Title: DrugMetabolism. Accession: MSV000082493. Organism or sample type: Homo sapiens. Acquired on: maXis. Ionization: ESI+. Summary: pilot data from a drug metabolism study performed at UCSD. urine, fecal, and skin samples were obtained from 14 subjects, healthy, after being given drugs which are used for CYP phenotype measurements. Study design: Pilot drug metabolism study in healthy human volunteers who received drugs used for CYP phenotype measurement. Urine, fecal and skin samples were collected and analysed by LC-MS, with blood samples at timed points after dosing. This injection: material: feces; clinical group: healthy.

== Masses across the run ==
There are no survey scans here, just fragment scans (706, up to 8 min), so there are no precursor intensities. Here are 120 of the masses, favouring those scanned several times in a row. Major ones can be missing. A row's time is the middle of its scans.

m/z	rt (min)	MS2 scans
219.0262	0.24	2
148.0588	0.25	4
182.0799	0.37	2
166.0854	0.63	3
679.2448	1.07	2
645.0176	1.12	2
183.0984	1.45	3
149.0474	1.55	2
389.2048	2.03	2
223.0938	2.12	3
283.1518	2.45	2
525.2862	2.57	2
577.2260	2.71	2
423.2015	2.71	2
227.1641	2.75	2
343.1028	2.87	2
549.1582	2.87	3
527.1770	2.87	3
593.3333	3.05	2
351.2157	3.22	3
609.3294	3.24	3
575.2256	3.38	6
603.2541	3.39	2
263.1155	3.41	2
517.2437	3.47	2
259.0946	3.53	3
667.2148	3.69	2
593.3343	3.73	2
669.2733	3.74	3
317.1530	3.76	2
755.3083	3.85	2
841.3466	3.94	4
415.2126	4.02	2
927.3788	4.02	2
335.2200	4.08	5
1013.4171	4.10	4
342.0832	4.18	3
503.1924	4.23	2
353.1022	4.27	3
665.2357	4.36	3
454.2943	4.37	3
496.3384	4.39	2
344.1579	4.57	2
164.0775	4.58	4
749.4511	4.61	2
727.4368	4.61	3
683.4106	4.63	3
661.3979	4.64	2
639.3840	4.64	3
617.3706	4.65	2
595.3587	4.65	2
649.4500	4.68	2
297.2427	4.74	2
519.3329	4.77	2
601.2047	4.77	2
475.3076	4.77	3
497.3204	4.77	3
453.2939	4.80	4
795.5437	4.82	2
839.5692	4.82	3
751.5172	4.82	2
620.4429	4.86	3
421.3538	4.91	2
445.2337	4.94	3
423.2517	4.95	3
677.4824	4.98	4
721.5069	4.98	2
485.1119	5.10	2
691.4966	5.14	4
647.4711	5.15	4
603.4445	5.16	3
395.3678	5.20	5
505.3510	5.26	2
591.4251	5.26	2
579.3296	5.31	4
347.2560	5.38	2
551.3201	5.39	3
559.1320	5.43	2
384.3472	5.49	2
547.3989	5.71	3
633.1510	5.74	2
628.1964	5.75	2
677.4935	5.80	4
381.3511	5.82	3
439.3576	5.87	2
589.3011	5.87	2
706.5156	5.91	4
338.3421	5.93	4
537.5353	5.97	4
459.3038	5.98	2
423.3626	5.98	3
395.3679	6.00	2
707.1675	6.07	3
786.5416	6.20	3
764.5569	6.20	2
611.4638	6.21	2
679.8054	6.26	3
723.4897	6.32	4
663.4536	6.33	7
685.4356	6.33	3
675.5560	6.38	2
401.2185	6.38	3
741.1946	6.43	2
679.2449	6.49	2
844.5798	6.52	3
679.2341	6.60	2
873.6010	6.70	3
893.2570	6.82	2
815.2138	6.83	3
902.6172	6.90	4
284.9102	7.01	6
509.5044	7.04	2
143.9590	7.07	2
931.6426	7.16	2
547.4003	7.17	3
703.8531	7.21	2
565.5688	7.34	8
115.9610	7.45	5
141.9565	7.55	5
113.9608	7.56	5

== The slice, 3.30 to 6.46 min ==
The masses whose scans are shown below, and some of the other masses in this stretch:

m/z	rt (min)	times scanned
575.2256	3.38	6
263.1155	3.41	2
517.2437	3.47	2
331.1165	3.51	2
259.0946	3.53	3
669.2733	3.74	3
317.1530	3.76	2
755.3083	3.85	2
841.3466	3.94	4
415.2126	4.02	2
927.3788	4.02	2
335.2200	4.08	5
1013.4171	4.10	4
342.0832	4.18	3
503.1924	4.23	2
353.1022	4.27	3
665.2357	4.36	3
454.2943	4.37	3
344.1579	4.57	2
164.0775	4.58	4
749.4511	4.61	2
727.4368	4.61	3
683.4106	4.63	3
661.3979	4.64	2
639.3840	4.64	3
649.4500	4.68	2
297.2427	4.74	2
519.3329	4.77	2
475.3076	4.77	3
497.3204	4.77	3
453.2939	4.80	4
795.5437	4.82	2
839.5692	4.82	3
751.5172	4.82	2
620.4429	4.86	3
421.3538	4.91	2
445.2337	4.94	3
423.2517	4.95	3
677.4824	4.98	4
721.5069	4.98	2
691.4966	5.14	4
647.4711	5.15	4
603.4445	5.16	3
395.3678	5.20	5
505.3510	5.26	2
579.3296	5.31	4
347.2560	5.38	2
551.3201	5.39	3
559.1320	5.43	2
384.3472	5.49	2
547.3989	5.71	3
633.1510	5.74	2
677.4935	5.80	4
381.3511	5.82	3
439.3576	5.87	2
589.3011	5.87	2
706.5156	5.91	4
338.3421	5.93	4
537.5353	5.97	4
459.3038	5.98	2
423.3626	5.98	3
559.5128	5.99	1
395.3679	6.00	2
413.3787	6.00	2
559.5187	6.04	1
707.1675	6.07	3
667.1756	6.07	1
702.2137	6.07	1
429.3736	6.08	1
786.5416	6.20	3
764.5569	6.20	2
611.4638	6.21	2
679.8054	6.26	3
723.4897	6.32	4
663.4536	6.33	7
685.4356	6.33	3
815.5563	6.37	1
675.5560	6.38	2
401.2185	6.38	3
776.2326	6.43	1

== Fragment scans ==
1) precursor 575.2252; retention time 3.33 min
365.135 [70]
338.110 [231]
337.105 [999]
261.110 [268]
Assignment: Ion formula probably C31H36NaO9+. Confidence 0.60.

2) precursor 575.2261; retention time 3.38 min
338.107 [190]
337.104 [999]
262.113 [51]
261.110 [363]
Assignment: Ion formula probably C31H36NaO9+. Confidence 0.60.

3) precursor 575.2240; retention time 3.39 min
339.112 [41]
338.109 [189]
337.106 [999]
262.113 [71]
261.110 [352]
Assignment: Ion formula probably C31H36NaO9+. Confidence 0.60.

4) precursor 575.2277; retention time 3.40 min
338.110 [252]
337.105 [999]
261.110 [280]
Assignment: Ion formula probably C31H36NaO9+. Confidence 0.60.

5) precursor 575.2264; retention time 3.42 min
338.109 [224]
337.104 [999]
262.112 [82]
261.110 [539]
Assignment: Ion formula probably C31H36NaO9+. Confidence 0.60.

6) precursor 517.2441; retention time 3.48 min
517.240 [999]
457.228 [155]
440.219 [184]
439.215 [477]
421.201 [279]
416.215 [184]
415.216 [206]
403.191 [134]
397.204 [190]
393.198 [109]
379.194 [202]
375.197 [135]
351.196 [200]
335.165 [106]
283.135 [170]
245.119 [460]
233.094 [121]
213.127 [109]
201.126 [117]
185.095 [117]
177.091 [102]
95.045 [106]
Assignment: C28H37O9+; most likely C28H36O9 as [M+H]+. No structure assigned. Confidence 0.88.
Peaks:
  177.091 C11H13O2+
  185.095 C13H13O+
  201.126 C14H17O+
  213.127 C15H17O+
  233.094 C17H13O+
  283.135 C11H23O8+
  351.196 C23H27O3+
  379.194 C17H31O9+
  421.201 C26H29O5+
  517.240 C28H37O9+ (precursor)

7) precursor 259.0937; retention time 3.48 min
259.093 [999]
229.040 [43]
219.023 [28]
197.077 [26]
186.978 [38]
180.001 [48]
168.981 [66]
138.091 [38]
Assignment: Ion formula probably C13H16NaO4+. A better scan would help confirm this.

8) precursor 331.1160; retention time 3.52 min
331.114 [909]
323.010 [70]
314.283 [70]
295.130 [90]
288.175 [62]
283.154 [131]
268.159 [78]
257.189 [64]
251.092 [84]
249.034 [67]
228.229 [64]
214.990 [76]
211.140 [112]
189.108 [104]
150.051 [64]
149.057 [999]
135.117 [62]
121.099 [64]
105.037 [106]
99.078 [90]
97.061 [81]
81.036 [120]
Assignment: Ion formula probably C18H19O6+. A better scan would help confirm this. Much of the strong signal is not assigned to this ion.

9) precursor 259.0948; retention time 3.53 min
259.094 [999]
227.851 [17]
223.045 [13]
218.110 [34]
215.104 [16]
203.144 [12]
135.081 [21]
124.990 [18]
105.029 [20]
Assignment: Ion formula probably C13H16NaO4+. A better scan would help confirm this.

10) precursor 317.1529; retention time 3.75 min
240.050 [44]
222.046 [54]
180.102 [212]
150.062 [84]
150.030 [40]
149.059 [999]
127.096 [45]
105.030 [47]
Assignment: C17H21N2O4+; most likely C17H20N2O4 as [M+H]+. No structure assigned. A better scan would help confirm this. Confidence 0.73.
Peaks:
  105.030 C2H5N2O3+
  149.059 C9H9O2+
  180.102 C10H14NO2+

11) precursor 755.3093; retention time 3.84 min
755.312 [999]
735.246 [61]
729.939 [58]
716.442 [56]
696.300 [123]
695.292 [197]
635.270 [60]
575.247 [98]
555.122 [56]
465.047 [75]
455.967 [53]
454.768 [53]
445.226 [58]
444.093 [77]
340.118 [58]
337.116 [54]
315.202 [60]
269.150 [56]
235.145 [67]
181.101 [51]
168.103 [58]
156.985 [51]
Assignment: Ion formula probably C34H52NaO17+. A better scan would help confirm this. Confidence 0.79.
Peaks:
  181.101 C14H13+
  445.226 C18H37O12+
  755.312 C34H52NaO17+ (precursor)

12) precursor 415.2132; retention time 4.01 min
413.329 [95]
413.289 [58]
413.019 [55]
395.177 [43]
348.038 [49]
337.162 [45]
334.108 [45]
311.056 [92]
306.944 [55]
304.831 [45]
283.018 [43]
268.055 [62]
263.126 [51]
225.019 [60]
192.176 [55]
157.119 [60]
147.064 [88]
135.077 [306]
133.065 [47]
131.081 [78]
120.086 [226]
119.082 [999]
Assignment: Ion formula probably C24H31O6+. Much of the strong signal is not assigned to this ion.

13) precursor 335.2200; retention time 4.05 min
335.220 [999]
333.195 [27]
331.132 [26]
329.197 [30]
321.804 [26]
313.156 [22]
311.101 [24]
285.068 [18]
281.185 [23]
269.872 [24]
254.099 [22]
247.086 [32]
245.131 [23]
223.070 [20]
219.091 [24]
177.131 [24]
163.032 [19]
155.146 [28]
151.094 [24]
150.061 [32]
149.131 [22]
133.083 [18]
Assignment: Ion formula probably C18H32NaO4+. A better scan would help confirm this.

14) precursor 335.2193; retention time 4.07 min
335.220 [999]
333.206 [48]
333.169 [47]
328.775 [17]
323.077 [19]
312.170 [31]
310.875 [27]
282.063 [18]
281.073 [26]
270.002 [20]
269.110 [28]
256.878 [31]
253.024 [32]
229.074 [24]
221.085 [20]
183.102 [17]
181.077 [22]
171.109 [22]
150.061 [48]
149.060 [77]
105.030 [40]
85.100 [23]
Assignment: Ion formula probably C18H32NaO4+. A better scan would help confirm this.

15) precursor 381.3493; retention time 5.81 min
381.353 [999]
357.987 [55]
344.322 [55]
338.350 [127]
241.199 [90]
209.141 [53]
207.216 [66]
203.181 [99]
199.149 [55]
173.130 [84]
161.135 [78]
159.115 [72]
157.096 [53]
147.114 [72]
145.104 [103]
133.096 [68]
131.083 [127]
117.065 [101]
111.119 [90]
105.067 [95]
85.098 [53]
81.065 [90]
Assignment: Ion formula probably C28H45+. A better scan would help confirm this.

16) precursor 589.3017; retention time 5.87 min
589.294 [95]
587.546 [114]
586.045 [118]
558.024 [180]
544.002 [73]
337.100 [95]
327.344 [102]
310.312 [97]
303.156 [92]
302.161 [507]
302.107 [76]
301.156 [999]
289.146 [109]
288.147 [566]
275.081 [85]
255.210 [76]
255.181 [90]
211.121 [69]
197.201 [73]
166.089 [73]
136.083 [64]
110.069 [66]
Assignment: C33H41N4O6+; most likely C33H40N4O6 as [M+H]+. No structure assigned. A better scan would help confirm this. Confidence 0.72.
Ranked candidates for C33H40N4O6 [M+H]+:
  CCC1=C(C)C(=Cc2[nH]c(Cc3[nH]c(C=C4NC(=O)C(CC)=C4C)c(C)c3CCC(=O)O)c(CCC(=O)O)c2C)NC1=O (0.18)
  CCC1=C(C)C(=Cc2[nH]c(Cc3[nH]c(C=C4NC(=O)C(C)=C4CC)c(C)c3CCC(=O)O)c(CCC(=O)O)c2C)NC1=O (0.14)
  CCC1=C(C)C(=O)N=C1Cc1[nH]c(Cc2[nH]c(CC3=NC(=O)C(C)=C3CC)c(C)c2CCC(=O)O)c(CCC(=O)O)c1C (0.05)
  CCC1=C(C)C(=O)NC1=Cc1[nH]c(Cc2[nH]c(CC3=NC(=O)C(C)=C3CC)c(CCC(=O)O)c2C)c(C)c1CCC(=O)O (0.03)
  something else (0.60)
Peaks:
  110.069 C5H8N3+
  197.201 C12H25N2+
  211.121 C14H15N2+
  255.181 C12H23N4O2+
  255.210 C19H27+
  288.147 C19H18N3+
  589.294 C33H41N4O6+ (precursor)

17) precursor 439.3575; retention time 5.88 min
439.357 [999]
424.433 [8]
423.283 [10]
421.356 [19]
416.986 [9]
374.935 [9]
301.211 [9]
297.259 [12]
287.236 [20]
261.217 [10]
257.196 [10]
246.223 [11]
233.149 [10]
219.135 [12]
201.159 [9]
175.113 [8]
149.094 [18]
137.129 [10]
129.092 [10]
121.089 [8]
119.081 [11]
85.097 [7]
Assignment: Ion formula probably C30H47O2+.

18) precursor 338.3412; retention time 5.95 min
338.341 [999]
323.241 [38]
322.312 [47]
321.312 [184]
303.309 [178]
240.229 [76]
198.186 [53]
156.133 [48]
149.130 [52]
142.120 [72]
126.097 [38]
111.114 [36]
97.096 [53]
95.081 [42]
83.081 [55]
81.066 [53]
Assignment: A weak lead: FA 22:1 amide, C22H43NO, [M+H]+.

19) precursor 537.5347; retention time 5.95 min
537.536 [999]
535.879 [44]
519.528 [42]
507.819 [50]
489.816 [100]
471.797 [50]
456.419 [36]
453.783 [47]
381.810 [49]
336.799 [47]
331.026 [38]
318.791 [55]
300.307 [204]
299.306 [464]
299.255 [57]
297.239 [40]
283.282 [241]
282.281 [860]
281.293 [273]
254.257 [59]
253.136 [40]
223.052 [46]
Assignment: [M+H]+ of C34H68N2O2; a weak lead is N-[2-(hexadecanoylamino)ethyl]hexadecanamide, CCCCCCCCCCCCCCCC(=O)NCCNC(=O)CCCCCCCCCCCCCCC or something close to it. A better scan would help confirm this. Confidence 0.63.
Peaks:
  281.293 C18H37N2+
  282.281 C18H36NO+
  299.306 C18H39N2O+
  519.528 C34H67N2O+ loss of H2O
  537.536 C34H69N2O2+ (precursor)

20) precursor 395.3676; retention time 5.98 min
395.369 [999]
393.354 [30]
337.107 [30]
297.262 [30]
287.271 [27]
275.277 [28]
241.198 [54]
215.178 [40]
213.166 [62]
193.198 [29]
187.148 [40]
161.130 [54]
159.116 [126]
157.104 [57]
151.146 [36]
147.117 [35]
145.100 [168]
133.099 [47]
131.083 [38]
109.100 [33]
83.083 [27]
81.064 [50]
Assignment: Ion formula probably C29H47+. Confidence 0.80.
Ranked candidates:
  Ikshusterol, CCC(CCC(C)C1CCC2C3C(O)C=C4CC(O)CCC4(C)C3CCC12C)C(C)C as [M+H-2H2O]+ (0.30)
  CCC(CCC(C)C1CCC2C3C=CC4=CC=CCC4(C)C3CCC12C)C(C)C as [M+H]+ (0.03)
  CCC(CCC(C)C1CCC2C3CC=C4C=CC=CC4(C)C3CCC12C)C(C)C as [M+H]+ (0.03)
  something else (0.64)
Peaks:
  109.100 C8H13+
  145.100 C11H13+
  147.117 C11H15+
  151.146 C11H19+
  159.116 C12H15+
  187.148 C14H19+
  215.178 C16H23+
  287.271 C21H35+
  395.369 C29H47+ (precursor)

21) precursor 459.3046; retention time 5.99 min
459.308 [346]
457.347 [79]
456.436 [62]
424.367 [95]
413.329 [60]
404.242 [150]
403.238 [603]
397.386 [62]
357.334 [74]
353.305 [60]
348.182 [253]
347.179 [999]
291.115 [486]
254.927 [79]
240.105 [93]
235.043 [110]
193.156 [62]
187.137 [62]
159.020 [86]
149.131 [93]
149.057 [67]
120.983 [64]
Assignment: Ion formula probably C30H39N2O2+. A better scan would help confirm this.

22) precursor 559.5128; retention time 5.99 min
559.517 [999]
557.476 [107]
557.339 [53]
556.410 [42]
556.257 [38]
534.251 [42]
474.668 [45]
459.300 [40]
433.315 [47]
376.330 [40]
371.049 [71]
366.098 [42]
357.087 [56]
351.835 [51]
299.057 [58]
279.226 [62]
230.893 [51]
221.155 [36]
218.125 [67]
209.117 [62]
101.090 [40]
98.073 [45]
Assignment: Comes out with scan 19, and together they fit one molecule, C34H68N2O2, as [M+H]+ there and [M+Na]+ here. The ion is then C34H68N2NaO2+.

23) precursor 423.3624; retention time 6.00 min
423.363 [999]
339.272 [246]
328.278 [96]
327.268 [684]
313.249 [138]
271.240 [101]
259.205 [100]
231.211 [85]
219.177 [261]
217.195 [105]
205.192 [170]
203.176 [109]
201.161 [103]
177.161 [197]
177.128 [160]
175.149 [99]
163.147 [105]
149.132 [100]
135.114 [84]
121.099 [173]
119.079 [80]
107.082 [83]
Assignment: C30H47O+; most likely C30H46O as [M+H]+. No structure assigned. Confidence 0.81.
Peaks:
  121.099 C9H13+
  149.132 C11H17+
  163.147 C12H19+
  177.128 C12H17O+
  205.192 C15H25+
  217.195 C16H25+
  231.211 C17H27+
  259.205 C18H27O+
  271.240 C20H31+
  313.249 C22H33O+
  327.268 C23H35O+ loss of C7H12
  423.363 C30H47O+ (precursor)

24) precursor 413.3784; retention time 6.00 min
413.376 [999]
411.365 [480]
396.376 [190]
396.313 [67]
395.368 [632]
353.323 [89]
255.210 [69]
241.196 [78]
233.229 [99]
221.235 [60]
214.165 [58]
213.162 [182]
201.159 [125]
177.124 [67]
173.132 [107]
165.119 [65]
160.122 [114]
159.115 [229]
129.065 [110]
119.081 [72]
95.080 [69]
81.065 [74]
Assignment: Ion formula probably C29H49O+. Confidence 0.80.
Ranked candidates for C29H48O [M+H]+:
  Vitamin D5, C=C1CCC(O)CC1=CC=C1CCCC2(C)C1CCC2C(C)CCC(CC)C(C)C (0.10)
  C=CC1(O)CC2CCC3(C)C4CCC5(C)C(C(C)CCCC(C)C)CCC5C4CC213 (0.08)
  4,4-dimethyl-8,14-cholestadien-3beta-ol, CC(C)CCCC(C)C1CC=C2C3=C(CCC21C)C1(C)CCC(O)C(C)(C)C1CC3 (0.06)
  something else (0.76)
Peaks:
  159.115 C12H15+
  173.132 C13H17+
  213.162 C16H21+
  241.196 C18H25+
  255.210 C19H27+
  395.368 C29H47+ loss of H2O
  413.376 C29H49O+ (precursor)

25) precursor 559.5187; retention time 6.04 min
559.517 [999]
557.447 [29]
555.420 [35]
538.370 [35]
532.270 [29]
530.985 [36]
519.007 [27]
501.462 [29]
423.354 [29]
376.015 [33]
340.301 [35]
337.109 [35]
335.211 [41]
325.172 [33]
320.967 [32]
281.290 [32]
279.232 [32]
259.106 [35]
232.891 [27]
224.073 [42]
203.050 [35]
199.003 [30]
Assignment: Appears at about the same time as scan 19, and together they fit one molecule, C34H68N2O2, as [M+H]+ there and [M+Na]+ here. The ion is then C34H68N2NaO2+.

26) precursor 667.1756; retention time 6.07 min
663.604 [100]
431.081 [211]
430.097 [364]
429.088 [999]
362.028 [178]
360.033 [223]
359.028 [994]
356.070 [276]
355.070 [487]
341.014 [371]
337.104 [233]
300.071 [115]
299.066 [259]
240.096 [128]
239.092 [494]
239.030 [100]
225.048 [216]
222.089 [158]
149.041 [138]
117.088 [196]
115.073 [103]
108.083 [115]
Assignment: Reads as siloxane background ion. A better scan would help confirm this. Confidence 0.92.

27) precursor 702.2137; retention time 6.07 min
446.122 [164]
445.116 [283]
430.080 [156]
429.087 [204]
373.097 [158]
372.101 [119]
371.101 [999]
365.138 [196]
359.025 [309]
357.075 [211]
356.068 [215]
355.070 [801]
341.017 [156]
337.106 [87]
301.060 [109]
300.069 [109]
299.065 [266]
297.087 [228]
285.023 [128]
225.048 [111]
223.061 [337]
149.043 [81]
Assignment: Reads as siloxane background ion. Confidence 0.95.

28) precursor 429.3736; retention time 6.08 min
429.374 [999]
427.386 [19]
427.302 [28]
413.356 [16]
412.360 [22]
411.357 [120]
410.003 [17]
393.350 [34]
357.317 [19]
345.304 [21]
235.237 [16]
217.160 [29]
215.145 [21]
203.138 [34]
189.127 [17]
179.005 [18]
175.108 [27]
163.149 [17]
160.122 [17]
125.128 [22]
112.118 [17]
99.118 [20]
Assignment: Ion formula probably C29H49O2+.

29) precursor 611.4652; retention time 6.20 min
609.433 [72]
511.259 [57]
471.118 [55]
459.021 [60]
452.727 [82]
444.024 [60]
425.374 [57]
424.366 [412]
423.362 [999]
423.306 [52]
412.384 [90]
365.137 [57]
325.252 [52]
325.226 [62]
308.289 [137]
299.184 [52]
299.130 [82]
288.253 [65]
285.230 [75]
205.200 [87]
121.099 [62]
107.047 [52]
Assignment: C39H63O5+; most likely C39H62O5 as [M+H]+. No structure assigned. A better scan would help confirm this. Confidence 0.81.
Peaks:
  107.047 C7H7O+
  299.184 C16H27O5+
  325.252 C23H33O+
  423.306 C25H43O5+
  423.362 C30H47O+
  425.374 C30H49O+

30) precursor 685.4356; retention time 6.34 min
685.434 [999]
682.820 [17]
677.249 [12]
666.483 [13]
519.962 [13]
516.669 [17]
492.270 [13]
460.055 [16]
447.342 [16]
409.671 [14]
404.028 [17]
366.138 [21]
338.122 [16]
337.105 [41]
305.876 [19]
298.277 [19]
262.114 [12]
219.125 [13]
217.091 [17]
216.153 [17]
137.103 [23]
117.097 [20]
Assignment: The ion is C42H63NaO4P+. This ion alone may not settle the call.

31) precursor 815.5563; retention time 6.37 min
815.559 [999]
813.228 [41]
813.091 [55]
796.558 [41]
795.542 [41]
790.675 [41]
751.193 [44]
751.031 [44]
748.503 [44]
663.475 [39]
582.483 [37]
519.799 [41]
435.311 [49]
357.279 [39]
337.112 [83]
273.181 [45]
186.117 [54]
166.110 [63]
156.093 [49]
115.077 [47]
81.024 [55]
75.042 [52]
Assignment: Ion formula probably C46H81NaO8P+. This ion alone may not settle the call.

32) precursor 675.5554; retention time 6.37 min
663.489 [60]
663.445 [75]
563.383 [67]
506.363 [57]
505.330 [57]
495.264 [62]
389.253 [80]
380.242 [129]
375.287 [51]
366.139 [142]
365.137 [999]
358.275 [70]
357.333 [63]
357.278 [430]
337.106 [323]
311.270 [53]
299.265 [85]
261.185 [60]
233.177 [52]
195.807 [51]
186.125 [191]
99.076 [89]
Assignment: Ion formula probably C42H75O6+. A better scan would help confirm this.

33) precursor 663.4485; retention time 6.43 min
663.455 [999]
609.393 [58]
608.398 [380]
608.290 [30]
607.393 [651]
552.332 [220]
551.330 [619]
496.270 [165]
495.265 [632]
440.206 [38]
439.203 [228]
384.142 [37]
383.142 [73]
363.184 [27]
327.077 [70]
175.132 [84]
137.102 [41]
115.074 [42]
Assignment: Putatively Tris(2,4-di-tert-butylphenyl)phosphate (C42H63O4P, [M+H]+): CC(C)(C)c1ccc(OP(=O)(Oc2ccc(C(C)(C)C)cc2C(C)(C)C)Oc2ccc(C(C)(C)C)cc2C(C)(C)C)c(C(C)(C)C)c1 No standard was run, so an isomer is possible.
Peaks:
  383.142 C22H24O4P+
  439.203 C26H32O4P+
  495.265 C30H40O4P+
  551.330 C34H48O4P+
  607.393 C38H56O4P+ loss of C4H8
  663.455 C42H64O4P+ (precursor)

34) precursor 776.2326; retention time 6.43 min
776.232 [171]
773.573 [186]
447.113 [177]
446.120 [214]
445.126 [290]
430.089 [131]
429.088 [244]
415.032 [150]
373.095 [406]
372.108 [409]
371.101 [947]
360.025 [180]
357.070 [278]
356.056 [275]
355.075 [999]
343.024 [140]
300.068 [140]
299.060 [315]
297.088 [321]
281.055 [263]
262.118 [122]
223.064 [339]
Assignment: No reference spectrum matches. No confident formula.

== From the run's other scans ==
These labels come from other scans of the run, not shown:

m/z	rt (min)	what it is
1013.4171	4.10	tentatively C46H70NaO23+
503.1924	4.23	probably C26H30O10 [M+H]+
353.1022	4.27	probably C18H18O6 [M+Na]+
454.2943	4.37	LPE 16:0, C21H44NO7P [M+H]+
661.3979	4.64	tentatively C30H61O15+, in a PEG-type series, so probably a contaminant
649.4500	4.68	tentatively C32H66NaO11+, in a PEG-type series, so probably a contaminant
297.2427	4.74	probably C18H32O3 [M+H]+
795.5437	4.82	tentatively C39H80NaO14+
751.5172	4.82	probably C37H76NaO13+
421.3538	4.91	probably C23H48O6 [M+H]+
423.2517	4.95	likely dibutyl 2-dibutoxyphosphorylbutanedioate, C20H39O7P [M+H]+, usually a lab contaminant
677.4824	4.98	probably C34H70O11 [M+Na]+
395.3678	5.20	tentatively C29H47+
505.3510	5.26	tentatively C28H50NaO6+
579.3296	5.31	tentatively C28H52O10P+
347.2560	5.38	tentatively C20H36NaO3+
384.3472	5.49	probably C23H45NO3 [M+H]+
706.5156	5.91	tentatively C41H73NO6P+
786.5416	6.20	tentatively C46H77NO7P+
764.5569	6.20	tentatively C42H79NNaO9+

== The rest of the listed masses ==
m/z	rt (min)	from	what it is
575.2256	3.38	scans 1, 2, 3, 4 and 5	tentatively C31H36NaO9+
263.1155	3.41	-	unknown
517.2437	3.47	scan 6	probably C28H36O9 [M+H]+
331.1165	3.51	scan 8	tentatively C18H19O6+ (the spectrum may be mixed)
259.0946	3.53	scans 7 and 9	tentatively C13H16NaO4+
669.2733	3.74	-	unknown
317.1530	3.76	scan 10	probably C17H20N2O4 [M+H]+
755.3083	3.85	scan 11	tentatively C34H52NaO17+
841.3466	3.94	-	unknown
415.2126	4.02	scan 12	tentatively C24H31O6+ (the spectrum may be mixed)
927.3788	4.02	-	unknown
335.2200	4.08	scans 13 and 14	tentatively C18H32NaO4+
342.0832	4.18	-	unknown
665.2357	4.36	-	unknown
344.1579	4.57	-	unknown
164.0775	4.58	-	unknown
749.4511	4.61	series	likely an ethoxylated polymer, in a series 44.026 Da apart in neutral mass
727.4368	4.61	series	likely an ethoxylated polymer, in a series 44.026 Da apart in neutral mass
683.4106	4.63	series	likely an ethoxylated polymer, in a series 44.026 Da apart in neutral mass
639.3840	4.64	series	likely an ethoxylated polymer, in a series 44.026 Da apart in neutral mass
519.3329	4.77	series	likely an ethoxylated polymer, in a series 44.026 Da apart in neutral mass
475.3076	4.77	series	likely an ethoxylated polymer, in a series 44.026 Da apart in neutral mass
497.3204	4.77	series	likely an ethoxylated polymer, in a series 44.026 Da apart in neutral mass
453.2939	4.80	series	likely an ethoxylated polymer, in a series 44.026 Da apart in neutral mass
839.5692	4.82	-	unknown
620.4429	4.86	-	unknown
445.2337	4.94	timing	probably [M+Na]+ of the molecule that gives 423.2517 (likely dibutyl 2-dibutoxyphosphorylbutanedioate), usually a lab contaminant
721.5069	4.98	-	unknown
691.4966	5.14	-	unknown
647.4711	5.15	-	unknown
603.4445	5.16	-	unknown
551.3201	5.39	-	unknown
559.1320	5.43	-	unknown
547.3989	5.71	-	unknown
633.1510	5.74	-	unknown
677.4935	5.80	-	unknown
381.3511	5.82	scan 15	tentatively C28H45+
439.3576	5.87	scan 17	tentatively C30H47O2+
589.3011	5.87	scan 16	probably C33H40N4O6 [M+H]+
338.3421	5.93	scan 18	tentatively FA 22:1 amide, C22H43NO [M+H]+, usually a lab contaminant
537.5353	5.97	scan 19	tentatively N-[2-(hexadecanoylamino)ethyl]hexadecanamide or an isomer, C34H68N2O2 [M+H]+, usually a lab contaminant
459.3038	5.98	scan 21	tentatively C30H39N2O2+
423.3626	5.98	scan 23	probably C30H46O [M+H]+
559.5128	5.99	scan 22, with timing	probably [M+Na]+ of the molecule that gives 537.5353 (tentatively N-[2-(hexadecanoylamino)ethyl]hexadecanamide or an isomer), usually a lab contaminant
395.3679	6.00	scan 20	tentatively C29H47+
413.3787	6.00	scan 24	tentatively C29H49O+
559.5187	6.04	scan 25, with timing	probably [M+Na]+ of the molecule that gives 537.5353 (tentatively N-[2-(hexadecanoylamino)ethyl]hexadecanamide or an isomer), usually a lab contaminant
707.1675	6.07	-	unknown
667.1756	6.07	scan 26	probably a siloxane background ion
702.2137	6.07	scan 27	probably a siloxane background ion
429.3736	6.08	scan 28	tentatively C29H49O2+
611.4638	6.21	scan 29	probably C39H62O5 [M+H]+
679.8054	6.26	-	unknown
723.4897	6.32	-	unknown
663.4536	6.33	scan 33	putatively Tris(2,4-di-tert-butylphenyl)phosphate, C42H63O4P [M+H]+, usually a lab contaminant
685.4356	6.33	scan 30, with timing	probably [M+Na]+ of the molecule that gives 663.4536 (putatively Tris(2,4-di-tert-butylphenyl)phosphate), usually a lab contaminant
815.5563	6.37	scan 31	tentatively C46H81NaO8P+
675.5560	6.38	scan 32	tentatively C42H75O6+
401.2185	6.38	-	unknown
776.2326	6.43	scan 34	unknown

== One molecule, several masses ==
- At 4.95 min, 2 masses probably come from one molecule, likely dibutyl 2-dibutoxyphosphorylbutanedioate (C20H39O7P), usually a lab contaminant: 423.2517 [M+H]+ and 445.2337 [M+Na]+.
- At 5.97 min, 3 masses probably come from one molecule, tentatively N-[2-(hexadecanoylamino)ethyl]hexadecanamide or an isomer (C34H68N2O2), usually a lab contaminant: 537.5353 [M+H]+, 559.5128 [M+Na]+ and 559.5187 [M+Na]+.
- At 6.33 min, 2 masses probably come from one molecule, putatively Tris(2,4-di-tert-butylphenyl)phosphate (C42H63O4P), usually a lab contaminant: 663.4536 [M+H]+ and 685.4356 [M+Na]+.